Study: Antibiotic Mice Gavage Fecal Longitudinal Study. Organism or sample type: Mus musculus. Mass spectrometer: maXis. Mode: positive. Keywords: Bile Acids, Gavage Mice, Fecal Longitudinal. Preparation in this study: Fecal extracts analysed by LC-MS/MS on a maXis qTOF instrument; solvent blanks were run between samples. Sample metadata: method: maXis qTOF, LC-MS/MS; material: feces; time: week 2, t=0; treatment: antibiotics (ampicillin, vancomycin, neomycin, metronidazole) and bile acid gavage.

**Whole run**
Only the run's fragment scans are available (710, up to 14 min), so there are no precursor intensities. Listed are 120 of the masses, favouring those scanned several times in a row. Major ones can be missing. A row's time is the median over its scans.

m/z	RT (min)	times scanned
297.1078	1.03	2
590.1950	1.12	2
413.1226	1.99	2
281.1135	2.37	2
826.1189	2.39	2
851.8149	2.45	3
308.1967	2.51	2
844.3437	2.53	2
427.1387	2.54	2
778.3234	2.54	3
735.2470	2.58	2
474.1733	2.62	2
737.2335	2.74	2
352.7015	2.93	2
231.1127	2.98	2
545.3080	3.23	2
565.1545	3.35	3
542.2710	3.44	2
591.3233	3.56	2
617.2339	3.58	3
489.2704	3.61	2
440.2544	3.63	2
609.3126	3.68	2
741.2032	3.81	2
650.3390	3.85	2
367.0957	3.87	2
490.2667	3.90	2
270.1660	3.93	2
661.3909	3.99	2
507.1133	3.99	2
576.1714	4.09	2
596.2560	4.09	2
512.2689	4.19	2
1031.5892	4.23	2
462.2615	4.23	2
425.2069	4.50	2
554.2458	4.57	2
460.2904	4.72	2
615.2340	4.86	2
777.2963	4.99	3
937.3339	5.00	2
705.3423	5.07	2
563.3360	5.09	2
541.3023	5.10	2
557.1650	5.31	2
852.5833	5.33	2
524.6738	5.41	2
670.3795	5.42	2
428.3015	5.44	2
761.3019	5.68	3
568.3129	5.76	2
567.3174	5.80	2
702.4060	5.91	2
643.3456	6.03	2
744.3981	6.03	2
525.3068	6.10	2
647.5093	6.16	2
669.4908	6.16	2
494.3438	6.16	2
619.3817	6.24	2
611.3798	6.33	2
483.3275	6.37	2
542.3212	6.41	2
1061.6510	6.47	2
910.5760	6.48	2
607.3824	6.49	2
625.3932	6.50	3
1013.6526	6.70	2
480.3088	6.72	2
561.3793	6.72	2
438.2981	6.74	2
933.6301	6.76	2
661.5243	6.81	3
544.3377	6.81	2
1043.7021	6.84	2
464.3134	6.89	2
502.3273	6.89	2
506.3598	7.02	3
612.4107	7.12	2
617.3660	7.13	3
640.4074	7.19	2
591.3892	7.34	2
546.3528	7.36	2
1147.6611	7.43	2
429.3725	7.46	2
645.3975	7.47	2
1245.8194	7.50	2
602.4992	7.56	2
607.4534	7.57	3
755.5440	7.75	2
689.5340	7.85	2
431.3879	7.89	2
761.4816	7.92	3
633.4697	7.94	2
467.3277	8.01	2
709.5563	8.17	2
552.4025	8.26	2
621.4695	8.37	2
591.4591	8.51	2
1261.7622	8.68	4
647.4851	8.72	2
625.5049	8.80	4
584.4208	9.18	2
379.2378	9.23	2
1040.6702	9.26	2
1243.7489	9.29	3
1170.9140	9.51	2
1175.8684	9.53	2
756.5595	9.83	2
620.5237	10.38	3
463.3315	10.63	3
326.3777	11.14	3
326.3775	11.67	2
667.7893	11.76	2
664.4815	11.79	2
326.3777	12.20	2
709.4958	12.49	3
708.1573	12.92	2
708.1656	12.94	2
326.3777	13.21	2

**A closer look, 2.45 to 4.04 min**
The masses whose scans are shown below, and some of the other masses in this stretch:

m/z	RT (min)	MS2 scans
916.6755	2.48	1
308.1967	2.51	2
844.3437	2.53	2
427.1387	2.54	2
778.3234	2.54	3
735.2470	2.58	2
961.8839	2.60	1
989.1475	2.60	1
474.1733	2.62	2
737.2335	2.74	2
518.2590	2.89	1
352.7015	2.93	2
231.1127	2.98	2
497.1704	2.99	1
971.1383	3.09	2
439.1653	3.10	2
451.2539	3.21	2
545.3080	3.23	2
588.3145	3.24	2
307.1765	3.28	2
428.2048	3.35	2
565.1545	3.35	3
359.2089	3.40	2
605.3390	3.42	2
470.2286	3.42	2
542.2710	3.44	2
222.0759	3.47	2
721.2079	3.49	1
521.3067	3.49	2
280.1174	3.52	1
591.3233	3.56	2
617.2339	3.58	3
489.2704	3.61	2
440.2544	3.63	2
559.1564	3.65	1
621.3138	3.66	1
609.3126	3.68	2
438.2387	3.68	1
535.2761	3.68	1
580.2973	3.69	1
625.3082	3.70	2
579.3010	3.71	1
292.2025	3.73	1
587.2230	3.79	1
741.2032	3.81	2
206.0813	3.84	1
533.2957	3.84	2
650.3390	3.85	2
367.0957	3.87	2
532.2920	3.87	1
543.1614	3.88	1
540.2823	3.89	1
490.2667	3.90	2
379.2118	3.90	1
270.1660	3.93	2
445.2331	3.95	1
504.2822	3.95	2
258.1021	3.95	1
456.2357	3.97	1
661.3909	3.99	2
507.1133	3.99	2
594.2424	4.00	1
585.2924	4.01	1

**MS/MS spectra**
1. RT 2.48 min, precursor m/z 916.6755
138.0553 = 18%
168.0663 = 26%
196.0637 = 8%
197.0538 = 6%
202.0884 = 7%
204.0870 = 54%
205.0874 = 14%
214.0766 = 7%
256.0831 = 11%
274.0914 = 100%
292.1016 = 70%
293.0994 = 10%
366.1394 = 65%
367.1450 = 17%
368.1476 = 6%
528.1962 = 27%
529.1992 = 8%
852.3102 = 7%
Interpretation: Low-mass fragments fit 168.0663 C8H10NO3+, 138.0553 C7H8NO2+.

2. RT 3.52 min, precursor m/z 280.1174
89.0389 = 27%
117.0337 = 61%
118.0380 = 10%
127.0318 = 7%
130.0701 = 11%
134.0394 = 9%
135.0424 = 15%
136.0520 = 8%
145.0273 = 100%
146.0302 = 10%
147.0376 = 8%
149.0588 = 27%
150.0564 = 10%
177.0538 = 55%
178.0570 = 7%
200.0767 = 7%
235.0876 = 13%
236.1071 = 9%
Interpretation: Composition C14H18NO5+; not identified further. A better scan would help confirm this. Estimated probability 0.91.
Peak assignments: 177.0538 C10H9O3+ (loss of C4H9NO2); 149.0588 C9H9O2+ (loss of C5H9NO3); 117.0337 C8H5O+ (loss of C6H13NO4); 89.0389 C7H5+ (loss of C7H13NO5)

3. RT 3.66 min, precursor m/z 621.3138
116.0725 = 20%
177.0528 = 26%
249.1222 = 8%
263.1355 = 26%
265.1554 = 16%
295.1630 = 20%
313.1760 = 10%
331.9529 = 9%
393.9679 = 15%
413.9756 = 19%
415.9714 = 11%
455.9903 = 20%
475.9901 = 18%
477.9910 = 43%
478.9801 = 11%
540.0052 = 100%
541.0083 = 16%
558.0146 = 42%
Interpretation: Tentative composition C30H45N4O10+. Another ion of the same compound would help confirm this. Some main peaks are unassigned, so the spectrum may be mixed.

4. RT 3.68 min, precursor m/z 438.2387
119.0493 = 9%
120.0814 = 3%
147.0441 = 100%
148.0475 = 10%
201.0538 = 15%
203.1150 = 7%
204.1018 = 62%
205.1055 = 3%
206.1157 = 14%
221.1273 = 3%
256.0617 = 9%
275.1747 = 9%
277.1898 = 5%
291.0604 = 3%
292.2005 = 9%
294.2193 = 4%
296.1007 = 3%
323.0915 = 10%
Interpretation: [M+H]+ of C25H31N3O4; a weak lead is Dicoumaroyl Spermidine, O=C(C=Cc1ccc(O)cc1)NCCCCNCCCNC(=O)C=Cc1ccc(O)cc1 or something close to it. Estimated probability 0.58.
Peak assignments: 292.2005 C16H26N3O2+ (loss of C9H6O2); 277.1898 C16H25N2O2+ (loss of C9H7NO2); 275.1747 C16H23N2O2+ (loss of C9H9NO2); 256.0617 C14H10NO4+ (loss of C11H22N2); 204.1018 C12H14NO2+; 201.0538 C12H9O3+; 147.0441 C9H7O2+; 119.0493 C8H7O+
Candidates for C25H31N3O4 [M+H]+, with the chance of each: Dicoumaroyl Spermidine, O=C(C=Cc1ccc(O)cc1)NCCCCNCCCNC(=O)C=Cc1ccc(O)cc1 27%; O=C1CC(c2ccc(O)cc2)NCCCN(C(=O)C=Cc2ccc(O)cc2)CCCCN1 11%; O=C1CC(c2ccc(O)cc2)NCCCCN(C(=O)C=Cc2ccc(O)cc2)CCCN1 (in silico) 3%; not listed 59%

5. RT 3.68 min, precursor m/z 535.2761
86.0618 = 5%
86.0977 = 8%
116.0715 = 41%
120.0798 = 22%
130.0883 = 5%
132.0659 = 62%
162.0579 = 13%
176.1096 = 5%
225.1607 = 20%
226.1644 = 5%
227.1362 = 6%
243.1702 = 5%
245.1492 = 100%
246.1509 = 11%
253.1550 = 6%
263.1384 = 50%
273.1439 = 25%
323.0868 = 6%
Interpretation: C26H39N4O8+; most likely C26H38N4O8 as [M+H]+. No structure assigned. Estimated probability 0.90.
Peak assignments: 323.0868 C14H15N2O7+; 273.1439 C12H21N2O5+; 263.1384 C14H19N2O3+; 253.1550 C13H21N2O3+; 245.1492 C11H21N2O4+; 243.1702 C12H23N2O3+; 227.1362 C6H19N4O5+; 225.1607 C12H21N2O2+; 132.0659 C5H10NO3+; 120.0798 C8H10N+; 116.0715 C5H10NO2+

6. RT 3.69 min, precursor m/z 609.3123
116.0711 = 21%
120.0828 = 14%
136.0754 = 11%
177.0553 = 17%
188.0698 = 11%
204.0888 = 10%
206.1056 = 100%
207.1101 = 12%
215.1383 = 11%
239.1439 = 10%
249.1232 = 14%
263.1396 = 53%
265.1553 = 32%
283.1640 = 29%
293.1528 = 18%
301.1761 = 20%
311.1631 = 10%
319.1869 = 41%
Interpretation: C29H45N4O10+; most likely C29H44N4O10 as [M+H]+. No structure assigned. A better scan would help confirm this. Estimated probability 0.82.
Peak assignments: 319.1869 C14H27N2O6+; 311.1631 C20H23O3+; 301.1761 C14H25N2O5+; 293.1528 C20H21O2+; 283.1640 C14H23N2O4+; 265.1553 C14H21N2O3+; 263.1396 C14H19N2O3+; 249.1232 C13H17N2O3+; 239.1439 C17H19O+; 215.1383 C10H19N2O3+; 206.1056 C11H14N2O2+•; 204.0888 C11H12N2O2+•; 188.0698 C11H10NO2+; 177.0553 C10H9O3+; 136.0754 C8H10NO+; 116.0711 C5H10NO2+

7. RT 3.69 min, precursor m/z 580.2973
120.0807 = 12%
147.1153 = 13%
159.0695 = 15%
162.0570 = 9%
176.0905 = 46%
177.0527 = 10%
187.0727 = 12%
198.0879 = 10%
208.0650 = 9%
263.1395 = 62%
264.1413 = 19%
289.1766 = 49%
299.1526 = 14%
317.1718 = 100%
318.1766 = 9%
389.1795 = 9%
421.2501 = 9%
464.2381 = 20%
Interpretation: Low-mass fragments fit 120.0807 C8H10N+.

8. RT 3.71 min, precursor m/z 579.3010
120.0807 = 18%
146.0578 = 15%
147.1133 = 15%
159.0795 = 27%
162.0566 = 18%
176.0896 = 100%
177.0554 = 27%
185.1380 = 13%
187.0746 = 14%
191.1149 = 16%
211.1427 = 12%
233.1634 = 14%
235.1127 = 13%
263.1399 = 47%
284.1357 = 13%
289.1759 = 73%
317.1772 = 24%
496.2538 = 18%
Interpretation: Low-mass fragments fit 120.0807 C8H10N+. Often a marker: 120.0807 (phenylalanine immonium); isomers are possible.

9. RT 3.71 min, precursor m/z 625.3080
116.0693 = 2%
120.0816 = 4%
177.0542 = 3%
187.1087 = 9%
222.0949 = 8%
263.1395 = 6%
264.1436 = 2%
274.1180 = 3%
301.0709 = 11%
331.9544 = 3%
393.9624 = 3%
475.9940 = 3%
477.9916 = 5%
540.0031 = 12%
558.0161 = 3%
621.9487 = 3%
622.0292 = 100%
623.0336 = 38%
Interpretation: C29H45N4O11+; most likely C29H44N4O11 as [M+H]+. No structure assigned. Some main peaks are unassigned, so the spectrum may be mixed.

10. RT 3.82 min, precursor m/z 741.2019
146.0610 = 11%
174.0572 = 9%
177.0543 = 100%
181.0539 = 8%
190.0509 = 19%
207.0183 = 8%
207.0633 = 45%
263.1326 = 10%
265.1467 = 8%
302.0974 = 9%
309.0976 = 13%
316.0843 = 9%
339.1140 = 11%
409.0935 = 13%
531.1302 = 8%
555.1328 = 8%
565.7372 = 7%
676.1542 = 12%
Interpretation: C36H37O17+; most likely C36H36O17 as [M+H]+. No structure assigned. A better scan would help confirm this. Estimated probability 0.73.
Peak assignments: 555.1328 C24H27O15+ (loss of C12H10O2); 531.1302 C29H23O10+; 409.0935 C22H17O8+; 309.0976 C15H17O7+; 177.0543 C10H9O3+

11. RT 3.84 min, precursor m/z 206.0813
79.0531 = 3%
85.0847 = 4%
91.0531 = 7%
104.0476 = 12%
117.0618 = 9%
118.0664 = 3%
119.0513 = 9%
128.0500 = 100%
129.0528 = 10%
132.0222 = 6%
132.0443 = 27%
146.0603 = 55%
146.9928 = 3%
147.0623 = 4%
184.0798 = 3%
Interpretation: Tentatively Methyl oxindole-3-acetate, COC(=O)CC1C(=O)Nc2ccccc21 (C11H11NO3, [M+H]+). Estimated probability 0.66.
Peak assignments: 146.0603 C9H8NO+ (loss of C2H4O2); 132.0443 C8H6NO+ (loss of C3H6O2); 128.0500 C9H6N+ (loss of C2H6O3)
Candidates for C11H11NO3 [M+H]+, with the chance of each: Methyl oxindole-3-acetate, COC(=O)CC1C(=O)Nc2ccccc21 66%; 2-(4-oxo-2,3-dihydro-1H-quinolin-2-yl)acetic acid, O=C(O)CC1CC(=O)c2ccccc2N1 4%; not listed 30%

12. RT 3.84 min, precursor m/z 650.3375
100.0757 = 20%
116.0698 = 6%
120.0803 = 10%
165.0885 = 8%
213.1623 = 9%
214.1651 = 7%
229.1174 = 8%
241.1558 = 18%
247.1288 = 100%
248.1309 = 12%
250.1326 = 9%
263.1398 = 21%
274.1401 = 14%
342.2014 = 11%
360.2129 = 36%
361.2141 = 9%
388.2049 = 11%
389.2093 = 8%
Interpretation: C31H48N5O10+; most likely C31H47N5O10 as [M+H]+. No structure assigned. Estimated probability 0.77. Likely class: Carboxylic acids and derivatives.
Peak assignments: 389.2093 C21H29N2O5+; 388.2049 C12H30N5O9+; 360.2129 C16H30N3O6+; 342.2014 C16H28N3O5+; 274.1401 C11H20N3O5+; 263.1398 C14H19N2O3+; 250.1326 C16H16N3+; 247.1288 C10H19N2O5+; 241.1558 C12H21N2O3+; 229.1174 C10H17N2O4+; 214.1651 C9H20N5O+; 120.0803 C8H10N+; 116.0698 C5H10NO2+; 100.0757 C5H10NO+

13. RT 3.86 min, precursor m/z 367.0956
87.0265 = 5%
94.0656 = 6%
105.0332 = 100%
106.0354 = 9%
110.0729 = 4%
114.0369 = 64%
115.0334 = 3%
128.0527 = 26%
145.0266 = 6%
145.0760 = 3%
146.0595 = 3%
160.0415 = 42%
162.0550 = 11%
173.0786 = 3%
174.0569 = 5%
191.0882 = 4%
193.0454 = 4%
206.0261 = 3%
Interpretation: C16H19N2O6S+; most likely C16H18N2O6S as [M+H]+. No structure assigned. Estimated probability 0.76.
Peak assignments: 191.0882 C12H15S+ (loss of C4H4N2O6); 162.0550 C9H8NO2+; 128.0527 C6H10NS+; 114.0369 C5H8NS+; 105.0332 C7H5O+; 94.0656 C6H8N+; 87.0265 C4H7S+
Candidates for C16H18N2O6S [M+H]+, with the chance of each: CC1(C)SC(C(NC(=O)C(=O)c2ccccc2)C(=O)O)NC1C(=O)O (in silico) 9%; 4-Hydroxypenicillin V, CC1(C)SC2C(NC(=O)COc3ccc(O)cc3)C(=O)N2C1C(=O)O 3%; not listed 88%

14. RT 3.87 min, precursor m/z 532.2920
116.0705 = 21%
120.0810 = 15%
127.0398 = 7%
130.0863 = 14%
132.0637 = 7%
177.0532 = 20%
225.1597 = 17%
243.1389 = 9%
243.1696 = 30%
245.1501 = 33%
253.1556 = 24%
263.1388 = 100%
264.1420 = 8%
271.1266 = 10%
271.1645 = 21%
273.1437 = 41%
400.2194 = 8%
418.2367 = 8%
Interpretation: Tentative composition C26H46NO8S+. A better scan would help confirm this.

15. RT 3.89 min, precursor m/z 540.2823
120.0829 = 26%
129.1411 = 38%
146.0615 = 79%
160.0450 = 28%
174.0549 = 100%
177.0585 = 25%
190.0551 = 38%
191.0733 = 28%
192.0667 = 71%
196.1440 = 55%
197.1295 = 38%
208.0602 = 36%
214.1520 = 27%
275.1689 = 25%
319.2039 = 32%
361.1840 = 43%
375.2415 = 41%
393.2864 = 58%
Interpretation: Unknown.

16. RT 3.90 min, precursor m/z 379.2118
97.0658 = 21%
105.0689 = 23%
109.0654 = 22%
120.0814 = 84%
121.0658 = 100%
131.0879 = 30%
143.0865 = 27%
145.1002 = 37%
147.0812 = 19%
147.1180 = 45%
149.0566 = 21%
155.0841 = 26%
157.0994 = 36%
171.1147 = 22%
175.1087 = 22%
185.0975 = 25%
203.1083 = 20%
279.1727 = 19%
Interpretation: Low-mass fragments fit 143.0865 C11H11+, 121.0658 C8H9O+, 120.0814 C8H10N+, 109.0654 C7H9O+, 97.0658 C6H9O+. Often a marker: 120.0814 (phenylalanine immonium); isomers are possible.

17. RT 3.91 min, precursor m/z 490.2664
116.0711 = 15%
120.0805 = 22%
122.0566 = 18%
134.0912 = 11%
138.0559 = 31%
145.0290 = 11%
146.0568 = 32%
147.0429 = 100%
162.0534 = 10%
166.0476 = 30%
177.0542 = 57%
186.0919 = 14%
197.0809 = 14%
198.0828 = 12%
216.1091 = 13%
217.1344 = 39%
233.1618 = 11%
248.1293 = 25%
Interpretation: C24H36N5O6+; most likely C24H35N5O6 as [M+H]+. No structure assigned. A better scan would help confirm this. Estimated probability 0.89.
Peak assignments: 248.1293 C14H18NO3+; 233.1618 C9H21N4O3+; 217.1344 C13H17N2O+; 216.1091 C7H14N5O3+; 186.0919 C12H12NO+; 177.0542 C10H9O3+; 162.0534 C7H6N4O+•; 147.0429 C7H5N3O+•; 146.0568 C4H8N3O3+; 145.0290 C9H5O2+; 138.0559 C7H8NO2+; 120.0805 C8H10N+; 116.0711 C5H10NO2+

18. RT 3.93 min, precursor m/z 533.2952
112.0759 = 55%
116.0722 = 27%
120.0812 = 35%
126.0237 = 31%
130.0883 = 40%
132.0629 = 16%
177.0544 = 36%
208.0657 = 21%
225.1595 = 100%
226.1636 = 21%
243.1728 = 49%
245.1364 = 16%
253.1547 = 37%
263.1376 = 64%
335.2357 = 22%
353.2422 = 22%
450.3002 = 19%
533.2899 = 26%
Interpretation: C27H41N4O7+; most likely C27H40N4O7 as [M+H]+. No structure assigned. A better scan would help confirm this. Estimated probability 0.86.
Peak assignments: 353.2422 C19H33N2O4+ (loss of C8H8N2O3); 263.1376 C14H19N2O3+; 253.1547 C13H21N2O3+; 225.1595 C12H21N2O2+; 177.0544 C10H9O3+; 120.0812 C8H10N+; 112.0759 C6H10NO+

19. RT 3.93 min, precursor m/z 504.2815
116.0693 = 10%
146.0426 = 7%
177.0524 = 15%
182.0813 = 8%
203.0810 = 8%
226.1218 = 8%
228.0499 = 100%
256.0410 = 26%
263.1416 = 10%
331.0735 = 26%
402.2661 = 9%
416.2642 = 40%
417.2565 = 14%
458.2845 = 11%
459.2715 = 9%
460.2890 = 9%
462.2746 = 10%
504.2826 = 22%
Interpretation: No annotation.

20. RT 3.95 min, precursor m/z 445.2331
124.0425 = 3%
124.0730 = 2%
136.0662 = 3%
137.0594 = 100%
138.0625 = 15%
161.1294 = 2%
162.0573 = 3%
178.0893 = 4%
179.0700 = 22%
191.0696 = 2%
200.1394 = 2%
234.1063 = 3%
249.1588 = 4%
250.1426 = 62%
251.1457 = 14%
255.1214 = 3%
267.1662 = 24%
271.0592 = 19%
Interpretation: Tentatively JBIR-94, COc1cc(CCC(=O)NCCCCNC(=O)CCc2ccc(O)c(OC)c2)ccc1O (C24H32N2O6, [M+H]+). Estimated probability 0.58. Likely class: Phenols.
Peak assignments: 271.0592 C15H11O5+ (loss of C9H22N2O); 250.1426 C14H20NO3+ (loss of C10H13NO3); 179.0700 C10H11O3+; 137.0594 C8H9O2+
Candidates for C24H32N2O6 [M+H]+, with the chance of each: JBIR-94, COc1cc(CCC(=O)NCCCCNC(=O)CCc2ccc(O)c(OC)c2)ccc1O 58%; COc1ccc(CCC(=O)NCCCCNC(=O)CCc2ccc(OC)c(O)c2)cc1O (in silico) 3%; not listed 39%

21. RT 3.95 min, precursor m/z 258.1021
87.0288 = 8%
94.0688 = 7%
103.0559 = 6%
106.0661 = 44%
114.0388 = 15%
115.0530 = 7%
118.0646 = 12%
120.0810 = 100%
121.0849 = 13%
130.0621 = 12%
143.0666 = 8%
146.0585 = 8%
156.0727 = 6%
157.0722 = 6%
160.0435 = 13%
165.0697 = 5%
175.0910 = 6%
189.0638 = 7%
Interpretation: Low-mass fragments fit 120.0810 C8H10N+, 118.0646 C8H8N+, 106.0661 C7H8N+. Often a marker: 120.0810 (phenylalanine immonium); isomers are possible.

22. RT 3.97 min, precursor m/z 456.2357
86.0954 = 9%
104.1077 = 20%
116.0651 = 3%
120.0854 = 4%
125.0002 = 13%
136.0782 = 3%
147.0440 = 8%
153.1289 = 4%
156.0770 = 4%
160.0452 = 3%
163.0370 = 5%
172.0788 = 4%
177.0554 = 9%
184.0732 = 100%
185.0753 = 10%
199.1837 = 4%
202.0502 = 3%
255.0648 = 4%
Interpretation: Tentative composition C19H39NO9P+. Estimated probability 0.58.
Peak assignments: 184.0732 C5H15NO4P+; 177.0554 C10H9O3+; 147.0440 C9H7O2+; 125.0002 C2H6O4P+; 104.1077 C5H14NO+; 86.0954 C5H12N+
Candidates for C19H38NO9P [M+H]+, with the chance of each: CCCCCC(=O)OC(COC(=O)CCCCO)COP(=O)([O-])OCC[N+](C)(C)C (in silico) 11%; not listed 89%

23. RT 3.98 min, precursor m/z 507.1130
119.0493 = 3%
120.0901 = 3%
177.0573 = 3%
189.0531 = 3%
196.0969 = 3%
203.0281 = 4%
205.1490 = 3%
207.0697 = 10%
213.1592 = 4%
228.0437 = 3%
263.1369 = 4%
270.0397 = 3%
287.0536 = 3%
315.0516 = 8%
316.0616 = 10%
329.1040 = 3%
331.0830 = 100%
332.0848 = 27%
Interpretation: C23H23O13+; most likely C23H22O13 as [M+H]+. No structure assigned. Estimated probability 0.81.
Peak assignments: 331.0830 C17H15O7+ (loss of C6H8O6); 315.0516 C16H11O7+ (loss of C7H12O6)

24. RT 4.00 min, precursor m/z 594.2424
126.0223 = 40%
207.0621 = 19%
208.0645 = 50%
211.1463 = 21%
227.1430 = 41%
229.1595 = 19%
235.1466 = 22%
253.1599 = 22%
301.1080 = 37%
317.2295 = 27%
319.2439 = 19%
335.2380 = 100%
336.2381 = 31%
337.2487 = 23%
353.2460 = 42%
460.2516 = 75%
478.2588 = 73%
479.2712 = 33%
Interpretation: C26H44NO10S2+; most likely C26H43NO10S2 as [M+H]+. No structure assigned. Estimated probability 0.74.
Peak assignments: 460.2516 C22H38NO9+ (loss of C4H6OS2); 353.2460 C24H33O2+; 335.2380 C24H31O+; 317.2295 C21H33S+; 253.1599 C18H21O+; 235.1466 C18H19+; 229.1595 C16H21O+; 227.1430 C16H19O+; 208.0645 C7H14NO4S+; 126.0223 C2H8NO3S+

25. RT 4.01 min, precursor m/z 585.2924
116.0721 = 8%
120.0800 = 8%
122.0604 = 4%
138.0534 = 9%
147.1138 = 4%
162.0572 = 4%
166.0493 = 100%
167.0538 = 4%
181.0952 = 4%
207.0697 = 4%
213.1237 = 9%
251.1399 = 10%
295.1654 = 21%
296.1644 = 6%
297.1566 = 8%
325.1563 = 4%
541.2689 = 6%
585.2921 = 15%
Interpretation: Tentative composition C30H41N4O8+. Another ion of the same compound would help confirm this. Estimated probability 0.57.
Peak assignments: 585.2921 precursor; 541.2689 C28H37N4O7+ (loss of C2H4O); 297.1566 C13H21N4O4+; 296.1644 C19H22NO2+; 295.1654 C15H23N2O4+; 251.1399 C13H19N2O3+; 213.1237 C10H17N2O3+; 166.0493 C8H8NO3+; 122.0604 C7H8NO+; 120.0800 C8H10N+

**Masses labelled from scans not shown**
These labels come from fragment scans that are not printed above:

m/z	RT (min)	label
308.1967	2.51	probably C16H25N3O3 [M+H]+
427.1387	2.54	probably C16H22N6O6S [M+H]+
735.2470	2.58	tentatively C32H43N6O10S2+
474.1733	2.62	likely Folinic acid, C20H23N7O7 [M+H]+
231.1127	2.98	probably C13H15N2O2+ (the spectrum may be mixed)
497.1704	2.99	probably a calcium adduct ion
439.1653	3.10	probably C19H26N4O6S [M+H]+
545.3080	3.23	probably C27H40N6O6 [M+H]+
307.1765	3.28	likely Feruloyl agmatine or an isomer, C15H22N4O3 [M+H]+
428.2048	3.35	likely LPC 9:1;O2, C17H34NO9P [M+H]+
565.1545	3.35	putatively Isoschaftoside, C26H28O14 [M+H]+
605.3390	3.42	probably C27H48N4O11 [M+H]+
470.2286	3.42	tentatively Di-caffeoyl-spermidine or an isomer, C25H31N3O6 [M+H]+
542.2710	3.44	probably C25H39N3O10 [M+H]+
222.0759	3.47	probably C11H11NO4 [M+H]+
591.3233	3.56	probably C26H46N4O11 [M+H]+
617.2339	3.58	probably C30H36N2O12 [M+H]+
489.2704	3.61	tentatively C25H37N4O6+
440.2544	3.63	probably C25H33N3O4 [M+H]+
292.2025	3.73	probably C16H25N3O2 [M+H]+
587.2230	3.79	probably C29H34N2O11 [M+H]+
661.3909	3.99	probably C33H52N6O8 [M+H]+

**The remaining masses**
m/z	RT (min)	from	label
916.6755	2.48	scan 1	unassigned
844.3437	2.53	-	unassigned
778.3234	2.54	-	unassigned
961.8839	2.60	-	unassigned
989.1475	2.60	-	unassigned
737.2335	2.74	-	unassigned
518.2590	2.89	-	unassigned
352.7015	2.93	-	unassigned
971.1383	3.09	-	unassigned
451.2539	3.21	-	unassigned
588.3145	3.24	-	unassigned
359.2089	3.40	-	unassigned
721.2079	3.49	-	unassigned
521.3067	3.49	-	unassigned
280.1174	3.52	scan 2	probably C14H18NO5+
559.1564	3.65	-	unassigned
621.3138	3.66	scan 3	tentatively C30H45N4O10+ (the spectrum may be mixed)
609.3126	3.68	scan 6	probably C29H44N4O10 [M+H]+
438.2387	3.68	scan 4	tentatively Dicoumaroyl Spermidine or an isomer, C25H31N3O4 [M+H]+
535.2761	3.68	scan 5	probably C26H38N4O8 [M+H]+
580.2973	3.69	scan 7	unassigned
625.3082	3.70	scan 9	probably C29H44N4O11 [M+H]+ (the spectrum may be mixed)
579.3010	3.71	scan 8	unassigned
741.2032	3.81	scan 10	probably C36H36O17 [M+H]+
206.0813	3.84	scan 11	tentatively Methyl oxindole-3-acetate, C11H11NO3 [M+H]+
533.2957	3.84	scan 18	probably C27H40N4O7 [M+H]+
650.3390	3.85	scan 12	probably C31H47N5O10 [M+H]+
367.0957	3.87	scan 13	probably C16H18N2O6S [M+H]+
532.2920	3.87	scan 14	tentatively C26H46NO8S+
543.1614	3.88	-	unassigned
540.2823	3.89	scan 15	unassigned
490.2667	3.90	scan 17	probably C24H35N5O6 [M+H]+
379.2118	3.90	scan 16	unassigned
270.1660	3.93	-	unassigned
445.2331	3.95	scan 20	tentatively JBIR-94, C24H32N2O6 [M+H]+
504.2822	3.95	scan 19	unassigned
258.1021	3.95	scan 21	unassigned
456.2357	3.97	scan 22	tentatively C19H39NO9P+
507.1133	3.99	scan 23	probably C23H22O13 [M+H]+
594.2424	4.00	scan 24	probably C26H43NO10S2 [M+H]+
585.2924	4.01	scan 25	tentatively C30H41N4O8+